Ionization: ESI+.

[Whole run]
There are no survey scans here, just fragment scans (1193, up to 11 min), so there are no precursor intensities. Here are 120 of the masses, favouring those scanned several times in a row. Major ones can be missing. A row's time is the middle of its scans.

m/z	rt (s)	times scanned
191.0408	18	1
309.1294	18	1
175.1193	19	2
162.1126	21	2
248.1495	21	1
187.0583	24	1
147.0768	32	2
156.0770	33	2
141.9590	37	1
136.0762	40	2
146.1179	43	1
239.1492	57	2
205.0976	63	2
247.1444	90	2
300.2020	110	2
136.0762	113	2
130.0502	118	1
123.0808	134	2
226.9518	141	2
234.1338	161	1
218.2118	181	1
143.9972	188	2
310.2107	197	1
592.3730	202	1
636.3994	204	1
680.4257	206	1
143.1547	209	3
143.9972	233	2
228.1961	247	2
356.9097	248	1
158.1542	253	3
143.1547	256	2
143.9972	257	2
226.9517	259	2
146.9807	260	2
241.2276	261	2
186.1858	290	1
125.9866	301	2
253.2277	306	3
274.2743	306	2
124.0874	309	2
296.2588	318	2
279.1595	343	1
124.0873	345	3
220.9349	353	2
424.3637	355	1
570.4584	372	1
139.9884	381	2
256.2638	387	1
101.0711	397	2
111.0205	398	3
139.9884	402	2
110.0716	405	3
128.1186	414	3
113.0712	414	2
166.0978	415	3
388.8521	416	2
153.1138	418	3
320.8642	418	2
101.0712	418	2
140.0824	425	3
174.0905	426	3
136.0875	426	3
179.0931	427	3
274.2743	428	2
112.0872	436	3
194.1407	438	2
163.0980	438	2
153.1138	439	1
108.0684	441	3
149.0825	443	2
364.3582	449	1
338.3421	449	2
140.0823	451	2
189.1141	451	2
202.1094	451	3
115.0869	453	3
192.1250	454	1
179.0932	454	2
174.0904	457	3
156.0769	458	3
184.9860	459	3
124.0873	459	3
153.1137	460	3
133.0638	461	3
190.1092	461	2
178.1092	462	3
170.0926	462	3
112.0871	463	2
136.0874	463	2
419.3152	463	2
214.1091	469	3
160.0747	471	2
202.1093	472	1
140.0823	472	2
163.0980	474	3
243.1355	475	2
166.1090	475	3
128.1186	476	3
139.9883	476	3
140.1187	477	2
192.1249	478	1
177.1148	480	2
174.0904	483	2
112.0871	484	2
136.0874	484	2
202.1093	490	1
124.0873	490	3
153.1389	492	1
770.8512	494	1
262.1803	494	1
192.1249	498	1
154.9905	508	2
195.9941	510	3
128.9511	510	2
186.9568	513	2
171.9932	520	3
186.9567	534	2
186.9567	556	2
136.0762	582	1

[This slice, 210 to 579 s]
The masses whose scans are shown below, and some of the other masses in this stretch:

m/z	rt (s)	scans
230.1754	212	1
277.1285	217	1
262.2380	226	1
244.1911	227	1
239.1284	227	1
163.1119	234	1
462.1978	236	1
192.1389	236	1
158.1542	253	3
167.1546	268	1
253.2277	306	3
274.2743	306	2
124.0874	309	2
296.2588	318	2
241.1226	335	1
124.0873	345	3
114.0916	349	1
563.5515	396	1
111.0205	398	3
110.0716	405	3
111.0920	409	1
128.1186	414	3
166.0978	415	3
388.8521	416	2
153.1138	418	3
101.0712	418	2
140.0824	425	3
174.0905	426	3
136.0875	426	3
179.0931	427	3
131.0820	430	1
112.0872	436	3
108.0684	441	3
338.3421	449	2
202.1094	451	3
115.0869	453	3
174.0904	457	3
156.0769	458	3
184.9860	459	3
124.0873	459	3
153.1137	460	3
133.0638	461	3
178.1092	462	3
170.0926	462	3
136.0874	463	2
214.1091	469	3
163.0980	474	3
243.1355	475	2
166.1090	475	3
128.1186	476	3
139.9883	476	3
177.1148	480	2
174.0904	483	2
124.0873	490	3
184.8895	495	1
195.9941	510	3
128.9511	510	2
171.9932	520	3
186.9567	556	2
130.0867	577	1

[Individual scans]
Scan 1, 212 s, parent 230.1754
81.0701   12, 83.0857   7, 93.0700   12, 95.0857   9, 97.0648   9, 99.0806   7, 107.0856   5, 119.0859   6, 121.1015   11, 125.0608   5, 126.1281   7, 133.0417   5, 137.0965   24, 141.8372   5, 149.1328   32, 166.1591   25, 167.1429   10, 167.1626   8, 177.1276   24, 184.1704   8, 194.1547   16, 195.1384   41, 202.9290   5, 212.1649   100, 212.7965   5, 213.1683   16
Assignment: Ion formula C12H24NO3+; adduct and structure open.
Peak formulas, by exact mass: 212.1649: C12H22NO2+ loss of H2O; 195.1384: C12H19O2+ loss of H2O + NH3; 194.1547: C12H20NO+ loss of 2 H2O; 184.1704: C11H22NO+ loss of CH2O2; 177.1276: C12H17O+ loss of 2 H2O + NH3; 167.1429: C11H19O+ loss of CH5NO2; 166.1591: C11H20N+ loss of CH2O2 + H2O; 149.1328: C11H17+; 137.0965: C9H13O+; 126.1281: C8H16N+ loss of C4H8O3; 125.0608: C7H9O2+; 121.1015: C9H13+; 119.0859: C9H11+; 107.0856: C8H11+; 99.0806: C6H11O+ loss of C6H13NO2; 97.0648: C6H9O+ loss of C6H15NO2; 95.0857: C7H11+ loss of C5H13NO3; 93.0700: C7H9+; 83.0857: C6H11+ loss of C6H13NO3; 81.0701: C6H9+ loss of C6H15NO3

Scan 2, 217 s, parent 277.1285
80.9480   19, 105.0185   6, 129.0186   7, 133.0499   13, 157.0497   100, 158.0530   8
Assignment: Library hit: Triethyl citrate; C12H20O7; [M+H]+; CCOC(=O)CC(O)(CC(=O)OCC)C(=O)OCC. (Carboxylic acids and derivatives).
Peak formulas, by exact mass: 157.0497: C7H9O4+ loss of C5H12O3; 133.0499: C5H9O4+ loss of C7H12O3; 129.0186: C5H5O4+ loss of C7H16O3; 105.0185: C3H5O4+ loss of C9H16O3

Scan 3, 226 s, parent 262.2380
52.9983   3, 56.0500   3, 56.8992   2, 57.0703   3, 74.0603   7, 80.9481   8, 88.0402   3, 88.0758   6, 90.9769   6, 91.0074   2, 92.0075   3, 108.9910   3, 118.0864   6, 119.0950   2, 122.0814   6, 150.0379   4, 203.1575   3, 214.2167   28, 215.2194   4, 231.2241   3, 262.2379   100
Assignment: Ion formula C14H32NO3+; adduct and structure open. Class: Organonitrogen compounds.
Peak formulas, by exact mass: 262.2379: precursor; 214.2167: C13H28NO+ loss of CH4O2; 122.0814: C4H12NO3+ loss of C10H20; 118.0864: C5H12NO2+ loss of C9H20O; 88.0758: C4H10NO+ loss of C10H22O2; 88.0402: C3H6NO2+; 74.0603: C3H8NO+ loss of C11H24O2; 57.0703: C4H9+; 56.0500: C3H6N+
Structure candidates for C14H32NO3 [M]+, most likely first: CCCCCCCCCC[N+](O)(CCO)CCO (in silico) (15%); something else (85%)

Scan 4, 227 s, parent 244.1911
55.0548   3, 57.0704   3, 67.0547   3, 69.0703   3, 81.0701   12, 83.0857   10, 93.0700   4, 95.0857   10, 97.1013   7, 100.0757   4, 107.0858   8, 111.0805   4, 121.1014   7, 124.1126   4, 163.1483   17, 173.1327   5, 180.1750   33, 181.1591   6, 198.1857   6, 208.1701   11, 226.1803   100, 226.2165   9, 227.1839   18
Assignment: Likely formula C13H25NO3 ([M+H]+, ion C13H26NO3+). Class: Fatty Acyls.
Peak formulas, by exact mass: 226.1803: C13H24NO2+ loss of H2O; 208.1701: C13H22NO+ loss of 2 H2O; 198.1857: C12H24NO+ loss of CH2O2; 181.1591: C12H21O+ loss of CH5NO2; 180.1750: C12H22N+ loss of CH2O2 + H2O; 173.1327: C13H17+; 163.1483: C12H19+; 121.1014: C9H13+; 107.0858: C8H11+; 100.0757: C5H10NO+ loss of C8H16O2; 97.1013: C7H13+ loss of C6H13NO3; 95.0857: C7H11+ loss of C6H15NO3; 83.0857: C6H11+ loss of C7H15NO3; 81.0701: C6H9+ loss of C7H17NO3
Structure candidates for C13H25NO3 [M+H]+, most likely first: 13-amino-13-oxotridecanoic acid, NC(=O)CCCCCCCCCCCC(=O)O (in silico) (21%); something else (79%)

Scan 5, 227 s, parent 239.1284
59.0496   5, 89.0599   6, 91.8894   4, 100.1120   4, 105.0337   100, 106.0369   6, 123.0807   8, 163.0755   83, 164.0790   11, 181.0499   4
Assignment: Likely formula C13H18O4 ([M+H]+, ion C13H19O4+).
Peak formulas, by exact mass: 181.0499: C9H9O4+ loss of C4H10; 163.0755: C10H11O2+ loss of C3H8O2; 123.0807: C8H11O+ loss of C5H8O3; 105.0337: C7H5O+ loss of C6H14O3; 89.0599: C4H9O2+ loss of C9H10O2; 59.0496: C3H7O+ loss of C10H12O3
Structure candidates for C13H18O4 [M+H]+, most likely first: 2-[2-(2-methoxyethoxy)ethoxy]-1-phenylethanone, COCCOCCOCC(=O)c1ccccc1 (14%); 1-(2-hydroxypropoxy)propan-2-yl benzoate, CC(O)COCC(C)OC(=O)c1ccccc1 (9%); something else (77%)

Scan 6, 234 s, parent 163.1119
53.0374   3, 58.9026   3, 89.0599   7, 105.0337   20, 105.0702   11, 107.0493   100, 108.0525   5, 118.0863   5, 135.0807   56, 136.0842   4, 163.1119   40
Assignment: Ion formula C11H15O+; adduct and structure open.
Peak formulas, by exact mass: 163.1119: precursor; 135.0807: C9H11O+ loss of C2H4; 107.0493: C7H7O+ loss of C4H8; 105.0702: C8H9+ loss of C3H6O; 105.0337: C7H5O+ loss of C4H10
Structure candidates for C11H16O2 [M+H-H2O]+, most likely first: 1-(4-ethoxyphenyl)propan-1-ol, CCOc1ccc(C(O)CC)cc1 (18%); something else (82%)

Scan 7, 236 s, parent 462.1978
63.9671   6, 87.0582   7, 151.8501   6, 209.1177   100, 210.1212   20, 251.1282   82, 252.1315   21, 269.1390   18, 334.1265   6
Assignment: Likely formula C20H28O11 ([M+NH4]+, ion C20H32NO11+).
Peak formulas, by exact mass: 269.1390: C14H21O5+ loss of C6H11NO6; 251.1282: C14H19O4+; 209.1177: C12H17O3+

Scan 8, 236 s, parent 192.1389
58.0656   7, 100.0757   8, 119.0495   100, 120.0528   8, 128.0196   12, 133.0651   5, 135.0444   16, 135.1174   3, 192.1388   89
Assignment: Ion formula C12H18NO+; adduct and structure open. Class: Benzene and substituted derivatives.
Peak formulas, by exact mass: 192.1388: precursor; 133.0651: C9H9O+ loss of C3H9N; 119.0495: C8H7O+ loss of C4H11N; 100.0757: C5H10NO+ loss of C7H8; 58.0656: C3H8N+ loss of C9H10O

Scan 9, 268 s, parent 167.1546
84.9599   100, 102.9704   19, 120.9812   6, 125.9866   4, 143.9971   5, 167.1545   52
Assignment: Best ion formula, uncertain: C10H19N2+. The call may need more than this one scan. Much of the strong signal is not assigned to this ion.

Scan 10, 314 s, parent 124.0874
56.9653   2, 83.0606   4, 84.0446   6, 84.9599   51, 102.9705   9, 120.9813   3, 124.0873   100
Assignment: Best ion formula, uncertain: C6H10N3+. The call may need more than this one scan.

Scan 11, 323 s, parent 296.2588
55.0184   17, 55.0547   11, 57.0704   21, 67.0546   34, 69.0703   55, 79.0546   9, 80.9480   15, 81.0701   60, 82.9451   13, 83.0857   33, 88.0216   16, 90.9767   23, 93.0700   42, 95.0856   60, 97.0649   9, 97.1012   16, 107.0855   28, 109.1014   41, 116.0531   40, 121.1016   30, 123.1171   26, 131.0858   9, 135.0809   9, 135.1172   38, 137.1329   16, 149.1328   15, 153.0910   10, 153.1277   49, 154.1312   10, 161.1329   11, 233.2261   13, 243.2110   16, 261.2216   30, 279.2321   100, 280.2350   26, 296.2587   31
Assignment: Ion formula C18H34NO2+; adduct and structure open.
Peak formulas, by exact mass: 296.2587: precursor; 279.2321: C18H31O2+ loss of NH3; 261.2216: C18H29O+ loss of H2O + NH3; 243.2110: C18H27+ loss of 2 H2O + NH3; 233.2261: C17H29+ loss of CH5NO2; 161.1329: C12H17+; 153.1277: C10H17O+ loss of C8H17NO; 153.0910: C9H13O2+ loss of C9H21N; 149.1328: C11H17+ loss of C7H17NO2; 137.1329: C10H17+ loss of C8H17NO2; 135.1172: C10H15+ loss of C8H19NO2; 135.0809: C9H11O+; 131.0858: C10H11+; 123.1171: C9H15+ loss of C9H19NO2; 121.1016: C9H13+ loss of C9H21NO2; 109.1014: C8H13+ loss of C10H21NO2; 107.0855: C8H11+ loss of C10H23NO2; 97.1012: C7H13+ loss of C11H21NO2; 97.0649: C6H9O+ loss of C12H25NO; 95.0856: C7H11+; 93.0700: C7H9+; 83.0857: C6H11+; 81.0701: C6H9+; 79.0546: C6H7+; 69.0703: C5H9+; 67.0546: C5H7+; 57.0704: C4H9+; 55.0547: C4H7+; 55.0184: C3H3O+

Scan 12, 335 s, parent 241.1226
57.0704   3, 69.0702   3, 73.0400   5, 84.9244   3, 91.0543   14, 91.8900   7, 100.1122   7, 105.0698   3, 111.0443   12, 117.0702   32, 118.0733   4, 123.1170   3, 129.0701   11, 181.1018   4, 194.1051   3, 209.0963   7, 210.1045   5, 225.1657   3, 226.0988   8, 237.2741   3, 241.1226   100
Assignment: Ion formula C16H17O2+; adduct and structure open.
Peak formulas, by exact mass: 241.1226: precursor; 226.0988: C15H14O2+•; 210.1045: C15H14O+•; 209.0963: C15H13O+ loss of CH4O; 181.1018: C14H13+ loss of C2H4O2; 129.0701: C10H9+ loss of C6H8O2; 117.0702: C9H9+ loss of C7H8O2; 111.0443: C6H7O2+ loss of C10H10; 105.0698: C8H9+ loss of C8H8O2; 91.0543: C7H7+ loss of C9H10O2; 69.0702: C5H9+ loss of C11H8O2; 57.0704: C4H9+ loss of C12H8O2

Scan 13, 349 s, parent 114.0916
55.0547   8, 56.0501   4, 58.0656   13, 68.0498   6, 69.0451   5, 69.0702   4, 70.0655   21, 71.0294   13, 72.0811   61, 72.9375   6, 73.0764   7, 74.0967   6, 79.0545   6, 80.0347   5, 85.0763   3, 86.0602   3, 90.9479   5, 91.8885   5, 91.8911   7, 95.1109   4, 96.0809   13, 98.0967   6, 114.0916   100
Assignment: Likely formula C6H11NO ([M+H]+, ion C6H12NO+).
Peak formulas, by exact mass: 114.0916: precursor; 96.0809: C6H10N+ loss of H2O; 86.0602: C4H8NO+ loss of C2H4; 79.0545: C6H7+ loss of H2O + NH3; 72.0811: C4H10N+ loss of C2H2O; 70.0655: C4H8N+ loss of C2H4O; 69.0702: C5H9+ loss of CH3NO; 68.0498: C4H6N+ loss of C2H6O; 58.0656: C3H8N+ loss of C3H4O; 56.0501: C3H6N+ loss of C3H6O; 55.0547: C4H7+ loss of C2H5NO
Structure candidates for C6H11NO [M+H]+, most likely first: 3-iminohexan-2-one, CCCC(=N)C(C)=O (8%); 2-Acetylpyrrolidine, CC(=O)C1CCCN1 (5%); 5-iminohexan-2-one, CC(=N)CCC(C)=O (3%); something else (84%)

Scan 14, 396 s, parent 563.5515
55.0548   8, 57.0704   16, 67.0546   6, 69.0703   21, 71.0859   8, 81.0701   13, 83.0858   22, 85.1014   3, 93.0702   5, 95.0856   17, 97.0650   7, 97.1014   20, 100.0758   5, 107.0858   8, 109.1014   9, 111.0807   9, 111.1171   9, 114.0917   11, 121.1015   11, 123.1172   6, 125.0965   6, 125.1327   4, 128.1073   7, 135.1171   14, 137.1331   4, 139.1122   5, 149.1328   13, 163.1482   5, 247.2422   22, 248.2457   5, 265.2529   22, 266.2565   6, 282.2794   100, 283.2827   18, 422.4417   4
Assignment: Ion formula C36H71N2O2+; adduct and structure open. Class: Fatty Acyls.
Peak formulas, by exact mass: 282.2794: C18H36NO+; 265.2529: C18H33O+; 247.2422: C18H31+; 163.1482: C12H19+; 149.1328: C11H17+; 139.1122: C9H15O+; 135.1171: C10H15+; 128.1073: C7H14NO+; 125.1327: C9H17+; 125.0965: C8H13O+; 123.1172: C9H15+; 121.1015: C9H13+; 114.0917: C6H12NO+; 111.1171: C8H15+; 111.0807: C7H11O+; 109.1014: C8H13+; 107.0858: C8H11+; 100.0758: C5H10NO+; 97.1014: C7H13+; 97.0650: C6H9O+; 95.0856: C7H11+; 93.0702: C7H9+; 83.0858: C6H11+; 81.0701: C6H9+; 71.0859: C5H11+; 69.0703: C5H9+; 67.0546: C5H7+; 57.0704: C4H9+; 55.0548: C4H7+

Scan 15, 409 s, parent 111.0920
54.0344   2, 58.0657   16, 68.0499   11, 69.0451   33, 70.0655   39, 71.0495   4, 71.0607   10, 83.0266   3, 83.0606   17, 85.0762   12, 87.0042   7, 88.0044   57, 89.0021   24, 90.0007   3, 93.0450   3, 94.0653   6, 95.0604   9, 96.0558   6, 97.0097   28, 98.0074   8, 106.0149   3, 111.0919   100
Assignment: Ion formula C6H11N2+; adduct and structure open.
Peak formulas, by exact mass: 111.0919: precursor; 95.0604: C5H7N2+ loss of CH4; 94.0653: C6H8N+ loss of NH3; 85.0762: C4H9N2+ loss of C2H2; 83.0606: C4H7N2+ loss of C2H4; 71.0607: C3H7N2+ loss of C3H4; 70.0655: C4H8N+ loss of C2H3N; 69.0451: C3H5N2+ loss of C3H6; 68.0499: C4H6N+ loss of C2H5N; 58.0657: C3H8N+ loss of C3H3N

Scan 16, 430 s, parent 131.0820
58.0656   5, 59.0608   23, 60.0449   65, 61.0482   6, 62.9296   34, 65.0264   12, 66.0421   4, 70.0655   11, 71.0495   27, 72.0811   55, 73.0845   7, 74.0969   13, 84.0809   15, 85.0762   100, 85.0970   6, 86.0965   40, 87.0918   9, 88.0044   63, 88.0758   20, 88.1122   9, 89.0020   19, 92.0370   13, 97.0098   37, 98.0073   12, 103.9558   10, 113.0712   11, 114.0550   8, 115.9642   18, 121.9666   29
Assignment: Likely formula C5H10N2O2 ([M+H]+, ion C5H11N2O2+).
Peak formulas, by exact mass: 114.0550: C5H8NO2+ loss of NH3; 113.0712: C5H9N2O+ loss of H2O; 88.0758: C4H10NO+ loss of HNCO; 87.0918: C4H11N2+ loss of CO2; 85.0762: C4H9N2+ loss of CH2O2; 72.0811: C4H10N+ loss of CHNO2; 71.0495: C4H7O+ loss of CH4N2O; 70.0655: C4H8N+ loss of CH3NO2; 65.0264: C4H3N+•; 60.0449: C2H6NO+ loss of C3H5NO; 59.0608: C2H7N2+ loss of C3H4O2; 58.0656: C3H8N+ loss of C2H3NO2

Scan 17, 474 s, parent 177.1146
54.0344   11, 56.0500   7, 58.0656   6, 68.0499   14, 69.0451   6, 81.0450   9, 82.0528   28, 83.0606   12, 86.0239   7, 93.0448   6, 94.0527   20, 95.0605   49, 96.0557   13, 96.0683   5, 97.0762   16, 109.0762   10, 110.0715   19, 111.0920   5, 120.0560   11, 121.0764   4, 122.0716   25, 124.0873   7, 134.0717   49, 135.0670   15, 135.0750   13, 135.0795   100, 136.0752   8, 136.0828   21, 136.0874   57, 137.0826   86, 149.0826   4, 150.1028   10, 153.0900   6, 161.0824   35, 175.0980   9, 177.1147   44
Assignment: Ion formula C9H13N4+; adduct and structure open.
Peak formulas, by exact mass: 177.1147: precursor; 161.0824: C8H9N4+ loss of CH4; 150.1028: C8H12N3+ loss of HCN; 149.0826: C7H9N4+ loss of C2H4; 137.0826: C6H9N4+ loss of C3H4; 136.0874: C7H10N3+ loss of C2H3N; 135.0795: C7H9N3+•; 135.0670: C6H7N4+ loss of C3H6; 134.0717: C7H8N3+ loss of C2H5N; 124.0873: C6H10N3+ loss of C3H3N; 122.0716: C6H8N3+ loss of C3H5N; 121.0764: C7H9N2+ loss of C2H4N2; 120.0560: C6H6N3+ loss of C3H7N; 111.0920: C6H11N2+ loss of C3H2N2; 110.0715: C5H8N3+ loss of C4H5N; 109.0762: C6H9N2+ loss of C3H4N2; 97.0762: C5H9N2+ loss of C4H4N2; 96.0557: C4H6N3+ loss of C5H7N; 95.0605: C5H7N2+ loss of C4H6N2; 94.0527: C5H6N2+•; 93.0448: C5H5N2+ loss of C4H8N2; 83.0606: C4H7N2+ loss of C5H6N2; 81.0450: C4H5N2+ loss of C5H8N2; 69.0451: C3H5N2+ loss of C6H8N2; 68.0499: C4H6N+ loss of C5H7N3; 58.0656: C3H8N+ loss of C6H5N3; 56.0500: C3H6N+ loss of C6H7N3; 54.0344: C3H4N+ loss of C6H9N3

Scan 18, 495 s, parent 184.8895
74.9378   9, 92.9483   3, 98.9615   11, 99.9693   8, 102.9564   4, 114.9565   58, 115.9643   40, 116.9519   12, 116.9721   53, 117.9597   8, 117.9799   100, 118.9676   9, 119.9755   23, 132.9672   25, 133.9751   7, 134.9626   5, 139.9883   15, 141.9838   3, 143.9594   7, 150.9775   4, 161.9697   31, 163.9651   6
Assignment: Likely inorganic or metal-containing ion.

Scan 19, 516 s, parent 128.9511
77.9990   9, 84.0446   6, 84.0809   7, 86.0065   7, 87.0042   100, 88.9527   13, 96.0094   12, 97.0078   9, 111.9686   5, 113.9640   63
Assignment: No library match. No confident formula.

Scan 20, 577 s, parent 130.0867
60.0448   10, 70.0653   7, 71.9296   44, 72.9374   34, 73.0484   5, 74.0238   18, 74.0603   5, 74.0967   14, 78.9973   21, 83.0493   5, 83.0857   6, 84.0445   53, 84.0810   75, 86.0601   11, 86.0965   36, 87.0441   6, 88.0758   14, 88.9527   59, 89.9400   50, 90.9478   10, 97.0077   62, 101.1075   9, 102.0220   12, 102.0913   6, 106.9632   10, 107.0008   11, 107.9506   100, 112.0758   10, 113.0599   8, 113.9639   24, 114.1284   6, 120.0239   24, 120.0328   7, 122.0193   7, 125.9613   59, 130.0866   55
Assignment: Likely formula C6H11NO2 ([M+H]+, ion C6H12NO2+). Much of the strong signal is not assigned to this ion.

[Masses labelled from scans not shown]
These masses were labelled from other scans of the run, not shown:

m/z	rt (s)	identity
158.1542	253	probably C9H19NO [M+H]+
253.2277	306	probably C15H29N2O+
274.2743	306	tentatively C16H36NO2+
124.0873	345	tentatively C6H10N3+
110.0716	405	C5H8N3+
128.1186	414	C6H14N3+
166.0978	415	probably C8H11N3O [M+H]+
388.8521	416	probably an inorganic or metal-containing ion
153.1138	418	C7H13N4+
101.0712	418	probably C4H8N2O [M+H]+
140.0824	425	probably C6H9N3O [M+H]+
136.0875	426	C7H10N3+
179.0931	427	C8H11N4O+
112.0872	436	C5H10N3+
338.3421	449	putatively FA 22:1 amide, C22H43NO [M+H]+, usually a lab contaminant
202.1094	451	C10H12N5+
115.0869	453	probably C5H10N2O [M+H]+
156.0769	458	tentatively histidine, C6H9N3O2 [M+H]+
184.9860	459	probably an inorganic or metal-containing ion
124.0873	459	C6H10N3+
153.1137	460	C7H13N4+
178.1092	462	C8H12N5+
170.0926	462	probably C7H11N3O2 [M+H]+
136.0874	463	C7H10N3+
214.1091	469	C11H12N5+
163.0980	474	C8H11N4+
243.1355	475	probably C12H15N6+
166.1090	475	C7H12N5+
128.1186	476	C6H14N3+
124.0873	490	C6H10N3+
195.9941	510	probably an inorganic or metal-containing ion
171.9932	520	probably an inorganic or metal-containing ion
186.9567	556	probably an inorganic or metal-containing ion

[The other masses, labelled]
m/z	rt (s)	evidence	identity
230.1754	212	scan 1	C12H24NO3+
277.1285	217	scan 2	putatively Triethyl citrate, C12H20O7 [M+H]+, usually a lab contaminant
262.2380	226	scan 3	C14H32NO3+
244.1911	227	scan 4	probably C13H25NO3 [M+H]+
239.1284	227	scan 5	probably C13H18O4 [M+H]+
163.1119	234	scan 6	C11H15O+
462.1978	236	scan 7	probably C20H28O11 [M+NH4]+
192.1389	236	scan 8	C12H18NO+
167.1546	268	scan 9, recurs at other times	tentatively C10H19N2+ (the spectrum may be mixed) (perhaps background, or a peak's tail)
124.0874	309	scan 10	tentatively C6H10N3+
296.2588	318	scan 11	C18H34NO2+
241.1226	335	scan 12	C16H17O2+
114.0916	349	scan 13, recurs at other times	probably C6H11NO [M+H]+ (perhaps background, or a peak's tail)
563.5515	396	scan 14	C36H71N2O2+
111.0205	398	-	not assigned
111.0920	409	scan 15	C6H11N2+
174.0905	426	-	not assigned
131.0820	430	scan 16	probably C5H10N2O2 [M+H]+
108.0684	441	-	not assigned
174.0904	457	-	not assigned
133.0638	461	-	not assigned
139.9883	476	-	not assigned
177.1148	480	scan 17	C9H13N4+
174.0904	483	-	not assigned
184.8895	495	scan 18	probably an inorganic or metal-containing ion
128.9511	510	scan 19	not assigned
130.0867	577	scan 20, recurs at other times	probably C6H11NO2 [M+H]+ (the spectrum may be mixed) (perhaps background, or a peak's tail)